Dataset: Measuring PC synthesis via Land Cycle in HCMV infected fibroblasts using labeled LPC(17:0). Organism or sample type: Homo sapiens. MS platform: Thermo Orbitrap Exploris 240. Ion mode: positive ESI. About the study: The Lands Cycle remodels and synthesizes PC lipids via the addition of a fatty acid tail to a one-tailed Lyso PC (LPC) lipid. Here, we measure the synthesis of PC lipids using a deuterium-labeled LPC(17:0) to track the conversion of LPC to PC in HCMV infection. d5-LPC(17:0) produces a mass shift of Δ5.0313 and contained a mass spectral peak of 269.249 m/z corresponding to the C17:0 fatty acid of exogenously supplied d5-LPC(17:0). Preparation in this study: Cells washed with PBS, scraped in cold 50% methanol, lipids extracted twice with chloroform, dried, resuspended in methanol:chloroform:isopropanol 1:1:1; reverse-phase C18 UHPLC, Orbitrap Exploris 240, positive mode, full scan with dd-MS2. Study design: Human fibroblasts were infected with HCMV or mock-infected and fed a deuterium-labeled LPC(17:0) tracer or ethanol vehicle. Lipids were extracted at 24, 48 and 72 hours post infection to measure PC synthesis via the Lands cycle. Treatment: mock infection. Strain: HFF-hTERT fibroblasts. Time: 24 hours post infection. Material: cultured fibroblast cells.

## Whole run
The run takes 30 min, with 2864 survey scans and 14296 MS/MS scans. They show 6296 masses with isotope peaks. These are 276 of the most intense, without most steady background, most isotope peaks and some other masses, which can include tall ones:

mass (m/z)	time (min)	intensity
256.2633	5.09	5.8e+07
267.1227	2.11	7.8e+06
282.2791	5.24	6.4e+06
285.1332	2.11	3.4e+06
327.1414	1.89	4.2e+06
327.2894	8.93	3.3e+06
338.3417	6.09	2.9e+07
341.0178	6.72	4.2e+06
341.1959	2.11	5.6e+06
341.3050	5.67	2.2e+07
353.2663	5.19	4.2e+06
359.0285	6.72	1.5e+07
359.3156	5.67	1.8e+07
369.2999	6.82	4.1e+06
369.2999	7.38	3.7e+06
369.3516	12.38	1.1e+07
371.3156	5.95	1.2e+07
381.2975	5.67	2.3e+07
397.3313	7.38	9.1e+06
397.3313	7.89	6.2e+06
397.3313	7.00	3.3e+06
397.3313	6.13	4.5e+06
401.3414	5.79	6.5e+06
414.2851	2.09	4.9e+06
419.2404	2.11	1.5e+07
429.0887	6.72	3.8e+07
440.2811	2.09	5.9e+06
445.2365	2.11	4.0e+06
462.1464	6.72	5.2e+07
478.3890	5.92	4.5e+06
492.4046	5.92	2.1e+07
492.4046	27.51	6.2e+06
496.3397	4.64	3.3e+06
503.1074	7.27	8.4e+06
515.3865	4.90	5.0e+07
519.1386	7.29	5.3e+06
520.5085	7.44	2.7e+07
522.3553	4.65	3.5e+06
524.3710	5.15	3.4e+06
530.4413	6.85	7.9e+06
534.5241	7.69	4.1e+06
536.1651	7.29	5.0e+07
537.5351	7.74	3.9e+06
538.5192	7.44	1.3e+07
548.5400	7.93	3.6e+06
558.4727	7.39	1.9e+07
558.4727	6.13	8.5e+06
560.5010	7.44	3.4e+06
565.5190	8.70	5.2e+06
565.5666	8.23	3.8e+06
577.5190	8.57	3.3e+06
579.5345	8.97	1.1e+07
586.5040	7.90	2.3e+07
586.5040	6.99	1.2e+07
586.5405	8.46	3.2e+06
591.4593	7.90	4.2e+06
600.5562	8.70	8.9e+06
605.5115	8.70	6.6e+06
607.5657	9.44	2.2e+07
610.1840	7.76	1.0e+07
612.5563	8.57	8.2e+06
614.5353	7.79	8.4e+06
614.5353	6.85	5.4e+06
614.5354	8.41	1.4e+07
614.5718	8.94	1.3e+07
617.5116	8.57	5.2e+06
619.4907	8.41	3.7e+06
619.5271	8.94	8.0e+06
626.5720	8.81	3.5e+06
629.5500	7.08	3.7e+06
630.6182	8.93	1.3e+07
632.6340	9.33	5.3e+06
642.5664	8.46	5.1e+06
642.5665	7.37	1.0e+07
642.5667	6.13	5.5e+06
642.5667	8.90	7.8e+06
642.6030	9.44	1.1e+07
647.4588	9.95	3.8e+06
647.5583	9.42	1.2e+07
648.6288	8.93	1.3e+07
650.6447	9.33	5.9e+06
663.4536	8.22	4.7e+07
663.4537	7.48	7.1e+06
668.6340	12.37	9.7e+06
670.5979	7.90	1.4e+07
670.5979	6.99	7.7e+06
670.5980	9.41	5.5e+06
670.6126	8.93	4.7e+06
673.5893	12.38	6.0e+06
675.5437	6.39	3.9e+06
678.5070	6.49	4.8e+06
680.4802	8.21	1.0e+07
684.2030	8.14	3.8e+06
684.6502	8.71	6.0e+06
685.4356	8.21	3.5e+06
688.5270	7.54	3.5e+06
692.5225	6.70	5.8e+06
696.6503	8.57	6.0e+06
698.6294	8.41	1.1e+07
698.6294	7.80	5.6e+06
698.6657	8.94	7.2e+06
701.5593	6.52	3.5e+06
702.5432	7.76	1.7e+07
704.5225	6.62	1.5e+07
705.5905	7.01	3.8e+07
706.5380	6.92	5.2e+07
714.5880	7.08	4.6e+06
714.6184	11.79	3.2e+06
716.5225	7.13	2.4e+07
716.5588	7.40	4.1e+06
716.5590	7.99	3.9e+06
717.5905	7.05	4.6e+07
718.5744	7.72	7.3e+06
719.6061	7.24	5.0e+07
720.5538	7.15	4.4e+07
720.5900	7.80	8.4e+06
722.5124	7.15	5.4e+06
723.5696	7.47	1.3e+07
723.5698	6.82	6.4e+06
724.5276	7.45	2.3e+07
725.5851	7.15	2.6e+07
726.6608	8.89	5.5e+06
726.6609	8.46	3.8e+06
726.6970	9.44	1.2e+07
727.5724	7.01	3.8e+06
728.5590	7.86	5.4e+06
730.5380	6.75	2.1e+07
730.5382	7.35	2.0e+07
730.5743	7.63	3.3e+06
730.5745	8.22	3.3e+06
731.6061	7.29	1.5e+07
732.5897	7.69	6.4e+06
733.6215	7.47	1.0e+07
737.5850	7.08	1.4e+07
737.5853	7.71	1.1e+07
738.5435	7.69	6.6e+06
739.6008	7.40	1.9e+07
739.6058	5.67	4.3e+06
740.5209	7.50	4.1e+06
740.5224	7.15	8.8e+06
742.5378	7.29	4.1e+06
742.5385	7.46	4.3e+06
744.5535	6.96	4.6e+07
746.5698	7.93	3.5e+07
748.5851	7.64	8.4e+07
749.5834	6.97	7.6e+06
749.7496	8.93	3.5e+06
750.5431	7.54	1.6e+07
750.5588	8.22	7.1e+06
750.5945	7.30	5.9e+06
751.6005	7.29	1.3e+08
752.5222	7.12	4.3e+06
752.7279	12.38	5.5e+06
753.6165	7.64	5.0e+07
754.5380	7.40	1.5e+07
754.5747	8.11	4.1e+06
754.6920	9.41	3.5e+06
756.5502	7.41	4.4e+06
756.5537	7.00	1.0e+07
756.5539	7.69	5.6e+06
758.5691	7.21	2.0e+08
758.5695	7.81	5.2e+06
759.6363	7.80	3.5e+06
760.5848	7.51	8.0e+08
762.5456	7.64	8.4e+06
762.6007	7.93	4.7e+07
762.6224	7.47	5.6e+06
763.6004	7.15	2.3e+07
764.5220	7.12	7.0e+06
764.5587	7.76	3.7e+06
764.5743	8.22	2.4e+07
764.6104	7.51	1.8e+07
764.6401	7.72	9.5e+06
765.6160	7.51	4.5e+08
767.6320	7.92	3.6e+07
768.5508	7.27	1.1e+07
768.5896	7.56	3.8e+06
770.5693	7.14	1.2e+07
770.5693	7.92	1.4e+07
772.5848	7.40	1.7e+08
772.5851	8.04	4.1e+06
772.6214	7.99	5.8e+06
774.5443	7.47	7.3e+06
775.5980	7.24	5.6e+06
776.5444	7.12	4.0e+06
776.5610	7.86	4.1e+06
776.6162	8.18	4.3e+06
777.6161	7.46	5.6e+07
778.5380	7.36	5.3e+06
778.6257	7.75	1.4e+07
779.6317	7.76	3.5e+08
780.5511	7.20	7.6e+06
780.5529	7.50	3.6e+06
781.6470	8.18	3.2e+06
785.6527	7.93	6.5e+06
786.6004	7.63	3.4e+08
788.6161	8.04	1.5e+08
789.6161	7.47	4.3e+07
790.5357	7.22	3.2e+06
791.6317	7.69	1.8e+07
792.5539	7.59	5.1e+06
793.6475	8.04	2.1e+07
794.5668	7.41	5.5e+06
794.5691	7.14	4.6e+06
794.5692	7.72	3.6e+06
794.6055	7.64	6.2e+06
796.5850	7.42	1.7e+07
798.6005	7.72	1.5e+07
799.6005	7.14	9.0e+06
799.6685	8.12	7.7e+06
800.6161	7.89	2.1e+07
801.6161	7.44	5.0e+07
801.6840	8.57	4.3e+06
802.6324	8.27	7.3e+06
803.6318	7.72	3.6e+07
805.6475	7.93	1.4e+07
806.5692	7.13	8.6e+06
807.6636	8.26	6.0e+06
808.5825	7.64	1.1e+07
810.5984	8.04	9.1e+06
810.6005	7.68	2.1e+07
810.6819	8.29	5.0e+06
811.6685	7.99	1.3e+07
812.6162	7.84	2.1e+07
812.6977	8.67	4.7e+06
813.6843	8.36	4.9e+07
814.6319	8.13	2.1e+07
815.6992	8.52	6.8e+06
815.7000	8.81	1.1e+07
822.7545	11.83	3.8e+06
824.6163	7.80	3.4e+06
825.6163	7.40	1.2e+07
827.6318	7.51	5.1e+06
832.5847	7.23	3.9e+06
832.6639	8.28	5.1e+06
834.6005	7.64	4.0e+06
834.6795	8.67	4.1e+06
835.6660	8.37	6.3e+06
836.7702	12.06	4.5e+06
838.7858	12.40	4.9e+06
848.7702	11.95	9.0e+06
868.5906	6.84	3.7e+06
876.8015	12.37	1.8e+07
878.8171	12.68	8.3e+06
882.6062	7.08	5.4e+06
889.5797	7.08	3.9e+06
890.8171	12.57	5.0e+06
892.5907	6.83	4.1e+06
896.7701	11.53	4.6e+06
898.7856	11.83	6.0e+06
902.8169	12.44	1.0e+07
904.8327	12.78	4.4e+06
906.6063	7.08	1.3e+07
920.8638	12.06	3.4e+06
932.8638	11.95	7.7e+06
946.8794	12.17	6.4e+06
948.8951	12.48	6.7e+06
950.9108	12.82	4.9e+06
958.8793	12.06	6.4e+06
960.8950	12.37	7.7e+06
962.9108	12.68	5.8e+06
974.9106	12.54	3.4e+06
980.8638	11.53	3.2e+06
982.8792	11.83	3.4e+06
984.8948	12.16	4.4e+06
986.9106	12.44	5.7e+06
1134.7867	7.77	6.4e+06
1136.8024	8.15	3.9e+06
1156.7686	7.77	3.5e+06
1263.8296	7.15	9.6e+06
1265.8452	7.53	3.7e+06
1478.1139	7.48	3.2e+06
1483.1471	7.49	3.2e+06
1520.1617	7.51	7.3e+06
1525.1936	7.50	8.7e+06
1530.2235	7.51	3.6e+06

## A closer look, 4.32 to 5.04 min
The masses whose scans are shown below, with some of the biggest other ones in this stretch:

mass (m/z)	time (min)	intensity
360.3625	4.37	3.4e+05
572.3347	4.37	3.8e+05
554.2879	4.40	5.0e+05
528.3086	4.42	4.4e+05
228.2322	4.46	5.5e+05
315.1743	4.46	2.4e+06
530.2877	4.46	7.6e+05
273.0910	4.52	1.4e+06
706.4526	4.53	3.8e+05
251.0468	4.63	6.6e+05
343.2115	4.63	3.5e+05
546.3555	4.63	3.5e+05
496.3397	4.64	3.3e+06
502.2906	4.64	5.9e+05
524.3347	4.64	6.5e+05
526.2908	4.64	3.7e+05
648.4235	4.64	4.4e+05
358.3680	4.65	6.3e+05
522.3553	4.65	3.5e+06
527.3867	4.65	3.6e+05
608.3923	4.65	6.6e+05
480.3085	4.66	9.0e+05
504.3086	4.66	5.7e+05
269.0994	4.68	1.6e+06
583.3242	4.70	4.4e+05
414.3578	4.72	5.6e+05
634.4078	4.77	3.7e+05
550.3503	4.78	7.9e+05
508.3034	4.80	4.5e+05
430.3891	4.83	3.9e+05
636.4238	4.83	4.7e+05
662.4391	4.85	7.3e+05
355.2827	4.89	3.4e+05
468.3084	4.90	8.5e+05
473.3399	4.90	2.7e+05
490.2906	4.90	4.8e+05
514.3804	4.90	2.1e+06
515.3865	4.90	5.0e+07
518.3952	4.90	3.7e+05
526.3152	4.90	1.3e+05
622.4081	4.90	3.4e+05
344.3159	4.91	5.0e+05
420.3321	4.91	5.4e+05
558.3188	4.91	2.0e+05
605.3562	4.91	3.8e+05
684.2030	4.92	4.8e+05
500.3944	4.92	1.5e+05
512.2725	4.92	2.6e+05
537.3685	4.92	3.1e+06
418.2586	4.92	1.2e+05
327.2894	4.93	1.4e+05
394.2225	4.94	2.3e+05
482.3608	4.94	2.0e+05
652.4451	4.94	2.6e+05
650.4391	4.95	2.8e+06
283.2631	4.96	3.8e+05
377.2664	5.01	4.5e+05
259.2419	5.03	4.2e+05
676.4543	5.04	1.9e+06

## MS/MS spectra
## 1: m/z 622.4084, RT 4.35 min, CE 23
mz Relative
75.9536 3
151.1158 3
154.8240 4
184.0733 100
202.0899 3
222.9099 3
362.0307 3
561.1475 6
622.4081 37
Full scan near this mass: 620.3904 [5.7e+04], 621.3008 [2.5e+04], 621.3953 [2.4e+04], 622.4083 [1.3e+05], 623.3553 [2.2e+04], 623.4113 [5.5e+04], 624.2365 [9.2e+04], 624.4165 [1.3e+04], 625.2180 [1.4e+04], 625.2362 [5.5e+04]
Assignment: Likely the lipid PC 23:1;O (C31H60NO9P, [M+H]+).
Fragment ions: 622.4081 = C31H61NO9P+ (precursor); 184.0733 = C5H15NO4P+

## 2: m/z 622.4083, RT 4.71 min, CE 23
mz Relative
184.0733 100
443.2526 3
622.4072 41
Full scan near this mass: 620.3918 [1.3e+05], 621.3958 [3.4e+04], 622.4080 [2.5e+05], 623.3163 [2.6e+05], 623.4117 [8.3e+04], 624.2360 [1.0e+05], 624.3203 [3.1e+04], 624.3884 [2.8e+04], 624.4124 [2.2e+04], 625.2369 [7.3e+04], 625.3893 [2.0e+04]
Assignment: Ion formula C31H61NO9P+; adduct and structure open. Class: Glycerophospholipids.
Fragment ions: 622.4072 = C31H61NO9P+ (precursor); 184.0733 = C5H15NO4P+

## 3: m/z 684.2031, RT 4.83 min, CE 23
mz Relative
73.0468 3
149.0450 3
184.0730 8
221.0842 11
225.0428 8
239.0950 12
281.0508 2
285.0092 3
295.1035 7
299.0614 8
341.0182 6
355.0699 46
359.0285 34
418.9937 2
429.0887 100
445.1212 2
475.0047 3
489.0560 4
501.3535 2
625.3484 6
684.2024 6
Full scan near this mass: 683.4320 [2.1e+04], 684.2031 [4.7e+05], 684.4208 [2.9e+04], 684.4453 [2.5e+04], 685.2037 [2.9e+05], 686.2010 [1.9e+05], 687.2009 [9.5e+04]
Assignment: Reads as siloxane background ion.

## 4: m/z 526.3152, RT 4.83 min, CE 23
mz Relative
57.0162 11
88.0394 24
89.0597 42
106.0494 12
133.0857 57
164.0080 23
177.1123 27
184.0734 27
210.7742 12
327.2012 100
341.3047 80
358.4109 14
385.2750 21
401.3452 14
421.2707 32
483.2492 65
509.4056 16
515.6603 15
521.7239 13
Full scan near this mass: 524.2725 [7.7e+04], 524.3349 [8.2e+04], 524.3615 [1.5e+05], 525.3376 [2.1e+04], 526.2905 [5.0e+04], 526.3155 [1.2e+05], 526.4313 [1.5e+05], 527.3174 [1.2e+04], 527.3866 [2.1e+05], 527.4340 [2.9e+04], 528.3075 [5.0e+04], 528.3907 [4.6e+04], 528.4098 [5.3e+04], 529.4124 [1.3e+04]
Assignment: Tentative composition C24H49NO9P+. The spectrum may be mixed.
Fragment ions: 421.2707 = C21H42O6P+; 341.3047 = C21H41O3+; 184.0734 = C5H15NO4P+; 177.1123 = C8H17O4+; 133.0857 = C6H13O3+; 106.0494 = C3H8NO3+; 89.0597 = C4H9O2+; 88.0394 = C3H6NO2+

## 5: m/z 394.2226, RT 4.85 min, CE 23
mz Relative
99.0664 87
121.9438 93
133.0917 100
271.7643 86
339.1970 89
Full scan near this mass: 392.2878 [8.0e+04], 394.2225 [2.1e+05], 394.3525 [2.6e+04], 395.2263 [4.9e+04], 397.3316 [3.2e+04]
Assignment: Tentative composition C21H32NO6+. A better scan would help confirm this. Much of the strong signal is not assigned to this ion.

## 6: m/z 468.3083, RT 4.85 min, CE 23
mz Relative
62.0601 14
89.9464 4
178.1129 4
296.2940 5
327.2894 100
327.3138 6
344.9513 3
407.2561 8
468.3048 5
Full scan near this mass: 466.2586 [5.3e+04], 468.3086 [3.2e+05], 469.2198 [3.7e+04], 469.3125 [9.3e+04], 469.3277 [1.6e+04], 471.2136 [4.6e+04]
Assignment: [M+H]+ of LPE 17:0, C22H46NO7P (rule-based lipid annotation). Branching and the place of the chain on the backbone are not determined.
Fragment ions: 468.3048 = C22H47NO7P+ (precursor); 407.2561 = C20H40O6P+ loss of C2H7NO; 327.2894 = C20H39O3+; 296.2940 = C19H38NO+; 62.0601 = C2H8NO+

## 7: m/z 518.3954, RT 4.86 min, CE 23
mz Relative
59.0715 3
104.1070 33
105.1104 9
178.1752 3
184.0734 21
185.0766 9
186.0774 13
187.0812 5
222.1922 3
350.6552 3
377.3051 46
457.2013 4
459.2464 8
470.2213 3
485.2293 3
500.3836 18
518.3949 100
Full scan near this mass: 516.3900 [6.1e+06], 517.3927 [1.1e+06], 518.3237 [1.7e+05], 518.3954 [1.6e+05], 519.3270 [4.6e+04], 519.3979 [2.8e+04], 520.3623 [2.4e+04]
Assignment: Precursor loses H2O to 500.3836. No formula scored well. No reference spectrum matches. The spectrum may be mixed.

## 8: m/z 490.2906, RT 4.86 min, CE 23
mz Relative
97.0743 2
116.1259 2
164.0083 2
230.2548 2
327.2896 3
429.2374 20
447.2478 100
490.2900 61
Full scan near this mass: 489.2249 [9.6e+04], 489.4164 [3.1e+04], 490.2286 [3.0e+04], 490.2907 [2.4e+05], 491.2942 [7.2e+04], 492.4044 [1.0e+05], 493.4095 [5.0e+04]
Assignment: Comes out with scan 6, and together they fit one molecule, C22H46NO7P, as [M+H]+ there and [M+Na]+ here. A weak lead: LPE 17:0, C22H46NO7P, [M+Na]+.
Fragment ions: 490.2900 = C22H46NNaO7P+ (precursor); 447.2478 = C20H41NaO7P+ loss of C2H5N; 429.2374 = C20H39NaO6P+ loss of C2H7NO

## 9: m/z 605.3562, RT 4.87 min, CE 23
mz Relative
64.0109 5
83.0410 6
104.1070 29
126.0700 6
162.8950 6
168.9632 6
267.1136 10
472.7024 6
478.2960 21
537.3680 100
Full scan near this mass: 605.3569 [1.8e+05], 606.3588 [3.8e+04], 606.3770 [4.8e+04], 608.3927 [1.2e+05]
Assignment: Candidate ion formulas, none certain: C34H50N2NaO6+ 0.22. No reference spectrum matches.

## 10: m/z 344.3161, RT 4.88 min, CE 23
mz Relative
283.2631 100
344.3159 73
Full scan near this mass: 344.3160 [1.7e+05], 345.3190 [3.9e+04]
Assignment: Ion formula C20H42NO3+; adduct and structure open.
Fragment ions: 344.3159 = C20H42NO3+ (precursor); 283.2631 = C18H35O2+ loss of C2H7NO

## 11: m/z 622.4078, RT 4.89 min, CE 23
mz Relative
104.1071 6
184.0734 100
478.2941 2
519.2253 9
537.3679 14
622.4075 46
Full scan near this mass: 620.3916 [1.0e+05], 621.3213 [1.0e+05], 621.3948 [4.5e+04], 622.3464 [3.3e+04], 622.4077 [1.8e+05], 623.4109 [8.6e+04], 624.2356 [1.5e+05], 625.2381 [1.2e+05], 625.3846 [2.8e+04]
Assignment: A weak lead: PC 23:1;O, C31H60NO9P, [M+H]+.
Fragment ions: 622.4075 = C31H61NO9P+ (precursor); 184.0734 = C5H15NO4P+; 104.1071 = C5H14NO+

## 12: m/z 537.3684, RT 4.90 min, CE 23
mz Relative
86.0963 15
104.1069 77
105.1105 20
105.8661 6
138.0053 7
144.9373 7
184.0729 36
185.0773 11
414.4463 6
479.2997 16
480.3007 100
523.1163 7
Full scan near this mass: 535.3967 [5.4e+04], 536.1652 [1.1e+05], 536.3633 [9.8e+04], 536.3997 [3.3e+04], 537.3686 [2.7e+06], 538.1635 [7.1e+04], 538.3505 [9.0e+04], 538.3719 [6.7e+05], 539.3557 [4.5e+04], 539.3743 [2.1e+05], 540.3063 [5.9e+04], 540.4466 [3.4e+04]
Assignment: No formula scored well. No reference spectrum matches.

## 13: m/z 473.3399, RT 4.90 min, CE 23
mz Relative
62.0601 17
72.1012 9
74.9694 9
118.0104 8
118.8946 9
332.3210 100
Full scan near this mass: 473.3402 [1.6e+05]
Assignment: Precursor loses C2H8NO4P to 332.3210. No formula scored well. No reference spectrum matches.

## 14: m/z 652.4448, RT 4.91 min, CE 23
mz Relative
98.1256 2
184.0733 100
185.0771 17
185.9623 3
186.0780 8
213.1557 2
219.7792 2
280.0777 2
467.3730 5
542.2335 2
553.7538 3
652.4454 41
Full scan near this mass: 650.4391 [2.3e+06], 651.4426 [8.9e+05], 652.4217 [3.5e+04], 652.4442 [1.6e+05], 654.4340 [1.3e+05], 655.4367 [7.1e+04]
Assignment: Likely the lipid PS O-27:1 (C33H64NO9P, [M+H]+). The selected precursor is its M+2 isotope peak.

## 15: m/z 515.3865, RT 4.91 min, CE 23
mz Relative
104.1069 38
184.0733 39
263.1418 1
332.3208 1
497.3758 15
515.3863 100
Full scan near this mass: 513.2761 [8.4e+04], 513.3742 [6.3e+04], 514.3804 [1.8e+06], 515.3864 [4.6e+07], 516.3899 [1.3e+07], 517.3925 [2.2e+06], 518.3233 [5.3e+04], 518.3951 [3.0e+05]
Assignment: Precursor loses H2O to 497.3758. Candidate ion formulas, none certain: C28H55N2O4S+ 0.29. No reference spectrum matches.

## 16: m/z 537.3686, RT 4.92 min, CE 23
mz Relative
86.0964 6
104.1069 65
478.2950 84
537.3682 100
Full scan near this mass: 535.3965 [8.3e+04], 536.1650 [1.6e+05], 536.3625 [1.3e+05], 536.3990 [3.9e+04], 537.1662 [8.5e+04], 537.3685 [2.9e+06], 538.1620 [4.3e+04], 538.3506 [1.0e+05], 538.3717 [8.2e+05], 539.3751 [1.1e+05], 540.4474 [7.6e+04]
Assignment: Precursor loses C3H9N to 478.2950. No formula scored well. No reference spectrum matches.

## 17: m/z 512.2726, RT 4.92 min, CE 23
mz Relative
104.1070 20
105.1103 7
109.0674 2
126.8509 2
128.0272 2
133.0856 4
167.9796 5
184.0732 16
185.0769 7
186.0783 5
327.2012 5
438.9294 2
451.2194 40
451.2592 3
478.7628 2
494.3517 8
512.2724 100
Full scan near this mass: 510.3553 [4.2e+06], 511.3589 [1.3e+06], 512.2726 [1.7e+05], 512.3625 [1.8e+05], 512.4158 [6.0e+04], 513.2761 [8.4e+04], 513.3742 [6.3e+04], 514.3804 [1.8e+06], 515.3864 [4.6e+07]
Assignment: Elutes with scan 6, and the two masses fit one molecule, C22H46NO7P, as [M+H]+ there and [M+2Na-H]+ here. Going by this scan only: No formula scored well. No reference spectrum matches. The spectrum may be mixed.

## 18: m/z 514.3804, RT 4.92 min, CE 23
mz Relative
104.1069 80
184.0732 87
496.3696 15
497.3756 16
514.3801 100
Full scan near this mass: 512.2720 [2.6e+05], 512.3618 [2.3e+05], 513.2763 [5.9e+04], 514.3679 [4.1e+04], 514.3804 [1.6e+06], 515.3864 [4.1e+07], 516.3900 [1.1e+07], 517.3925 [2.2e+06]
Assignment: Precursor loses H2O to 496.3696. No formula scored well. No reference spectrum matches.

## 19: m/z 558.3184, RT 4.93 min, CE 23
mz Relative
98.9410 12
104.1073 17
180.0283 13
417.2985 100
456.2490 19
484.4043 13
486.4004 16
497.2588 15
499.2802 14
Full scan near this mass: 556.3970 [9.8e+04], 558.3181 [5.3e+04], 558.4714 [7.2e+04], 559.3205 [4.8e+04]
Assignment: Precursor loses C2H8NO4P to 417.2985. No formula scored well. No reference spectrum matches. The spectrum may be mixed.

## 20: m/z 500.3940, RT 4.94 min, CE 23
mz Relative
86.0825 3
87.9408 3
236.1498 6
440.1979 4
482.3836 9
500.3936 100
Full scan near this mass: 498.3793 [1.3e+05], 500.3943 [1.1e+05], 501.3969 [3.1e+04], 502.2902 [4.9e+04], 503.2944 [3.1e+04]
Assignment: Tentative composition C28H54NO6+.
Fragment ions: 500.3936 = C28H54NO6+ (precursor); 482.3836 = C28H52NO5+ loss of H2O; 236.1498 = C10H22NO5+

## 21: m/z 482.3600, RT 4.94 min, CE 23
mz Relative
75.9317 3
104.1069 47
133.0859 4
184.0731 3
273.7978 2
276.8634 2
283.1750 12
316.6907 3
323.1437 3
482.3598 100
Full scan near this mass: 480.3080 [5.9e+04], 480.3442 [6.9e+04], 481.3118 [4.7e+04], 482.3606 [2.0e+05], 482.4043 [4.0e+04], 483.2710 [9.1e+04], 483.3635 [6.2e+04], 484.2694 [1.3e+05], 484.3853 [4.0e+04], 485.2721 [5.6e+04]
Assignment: Tentative composition C24H53NO6P+. Class: Glycerophospholipids. A better scan would help confirm this.
Fragment ions: 482.3598 = C24H53NO6P+ (precursor); 184.0731 = C5H15NO4P+; 104.1069 = C5H14NO+

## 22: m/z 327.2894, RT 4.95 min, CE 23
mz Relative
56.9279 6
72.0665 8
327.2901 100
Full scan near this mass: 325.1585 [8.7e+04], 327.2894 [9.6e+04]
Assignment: Tentative composition C20H39O3+. Possibly formed in the source.

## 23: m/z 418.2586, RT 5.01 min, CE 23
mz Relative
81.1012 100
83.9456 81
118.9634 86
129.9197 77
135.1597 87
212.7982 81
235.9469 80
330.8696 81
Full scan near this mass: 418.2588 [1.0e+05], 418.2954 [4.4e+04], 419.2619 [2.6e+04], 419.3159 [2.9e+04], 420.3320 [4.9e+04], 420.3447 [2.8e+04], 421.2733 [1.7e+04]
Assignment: Tentative composition C24H36NO5+. This ion alone may not settle the call. Much of the strong signal is not assigned to this ion.

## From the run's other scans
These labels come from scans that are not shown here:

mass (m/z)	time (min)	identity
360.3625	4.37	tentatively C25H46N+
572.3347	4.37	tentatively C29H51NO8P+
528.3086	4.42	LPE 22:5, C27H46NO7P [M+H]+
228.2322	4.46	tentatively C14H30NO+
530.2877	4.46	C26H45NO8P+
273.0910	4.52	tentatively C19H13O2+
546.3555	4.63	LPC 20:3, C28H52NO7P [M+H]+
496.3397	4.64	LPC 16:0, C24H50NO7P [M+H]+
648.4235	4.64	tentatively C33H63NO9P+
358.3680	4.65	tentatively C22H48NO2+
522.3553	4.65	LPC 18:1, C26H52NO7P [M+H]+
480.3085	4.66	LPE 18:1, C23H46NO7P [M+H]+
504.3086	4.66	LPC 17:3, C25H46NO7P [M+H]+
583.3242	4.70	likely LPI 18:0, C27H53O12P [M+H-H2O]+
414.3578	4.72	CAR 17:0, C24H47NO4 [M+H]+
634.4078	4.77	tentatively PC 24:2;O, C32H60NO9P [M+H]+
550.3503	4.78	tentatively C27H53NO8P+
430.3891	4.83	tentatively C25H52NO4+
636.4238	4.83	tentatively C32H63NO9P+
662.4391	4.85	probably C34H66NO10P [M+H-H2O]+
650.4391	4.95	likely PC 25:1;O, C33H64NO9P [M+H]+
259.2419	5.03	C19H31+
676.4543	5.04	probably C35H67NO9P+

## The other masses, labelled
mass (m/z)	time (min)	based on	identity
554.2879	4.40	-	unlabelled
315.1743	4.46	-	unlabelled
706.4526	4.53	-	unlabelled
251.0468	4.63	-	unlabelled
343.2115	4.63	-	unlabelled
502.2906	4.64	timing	probably [M+Na]+ of the molecule that gives 480.3085 (LPE 18:1)
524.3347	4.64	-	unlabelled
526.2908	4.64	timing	probably [M+Na]+ of the molecule that gives 504.3086 (LPC 17:3)
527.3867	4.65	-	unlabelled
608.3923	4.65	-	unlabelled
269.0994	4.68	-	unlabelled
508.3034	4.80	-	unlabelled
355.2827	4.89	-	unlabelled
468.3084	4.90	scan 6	LPE 17:0, C22H46NO7P [M+H]+
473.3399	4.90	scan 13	unlabelled
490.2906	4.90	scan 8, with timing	probably [M+Na]+ of the molecule that gives 468.3084 (LPE 17:0)
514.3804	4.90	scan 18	unlabelled
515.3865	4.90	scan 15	unlabelled
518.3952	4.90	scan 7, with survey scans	probably an isotope peak of 515.3865
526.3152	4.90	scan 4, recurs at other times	tentatively C24H49NO9P+ (the spectrum may be mixed) (perhaps background, or a peak's tail)
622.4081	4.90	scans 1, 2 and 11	likely PC 23:1;O, C31H60NO9P [M+H]+
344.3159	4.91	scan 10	C20H42NO3+
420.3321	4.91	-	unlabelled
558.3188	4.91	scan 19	unlabelled
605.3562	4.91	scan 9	unlabelled
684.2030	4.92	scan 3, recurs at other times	probably a siloxane background ion (perhaps background, or a peak's tail)
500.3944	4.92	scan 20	tentatively C28H54NO6+
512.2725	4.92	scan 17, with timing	probably [M+2Na-H]+ of the molecule that gives 468.3084 (LPE 17:0)
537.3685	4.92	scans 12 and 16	unlabelled
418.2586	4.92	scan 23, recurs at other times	tentatively C24H36NO5+ (the spectrum may be mixed) (perhaps background, or a peak's tail)
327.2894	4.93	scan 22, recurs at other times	tentatively C20H39O3+ (perhaps background, or a peak's tail)
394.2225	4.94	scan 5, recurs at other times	tentatively C21H32NO6+ (the spectrum may be mixed) (perhaps background, or a peak's tail)
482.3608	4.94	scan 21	tentatively C24H53NO6P+
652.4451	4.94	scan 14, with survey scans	probably an isotope peak of 650.4391
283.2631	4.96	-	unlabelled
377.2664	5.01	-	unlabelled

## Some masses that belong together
- At 4.66 min, 2 masses probably come from one molecule, LPE 18:1 (C23H46NO7P): 480.3085 [M+H]+ and 502.2906 [M+Na]+.
- At 4.66 min, 2 masses probably come from one molecule, LPC 17:3 (C25H46NO7P): 504.3086 [M+H]+ and 526.2908 [M+Na]+.
- At 4.90 min, 3 masses probably come from one molecule, LPE 17:0 (C22H46NO7P): 468.3084 [M+H]+, 490.2906 [M+Na]+ and 512.2725 [M+2Na-H]+.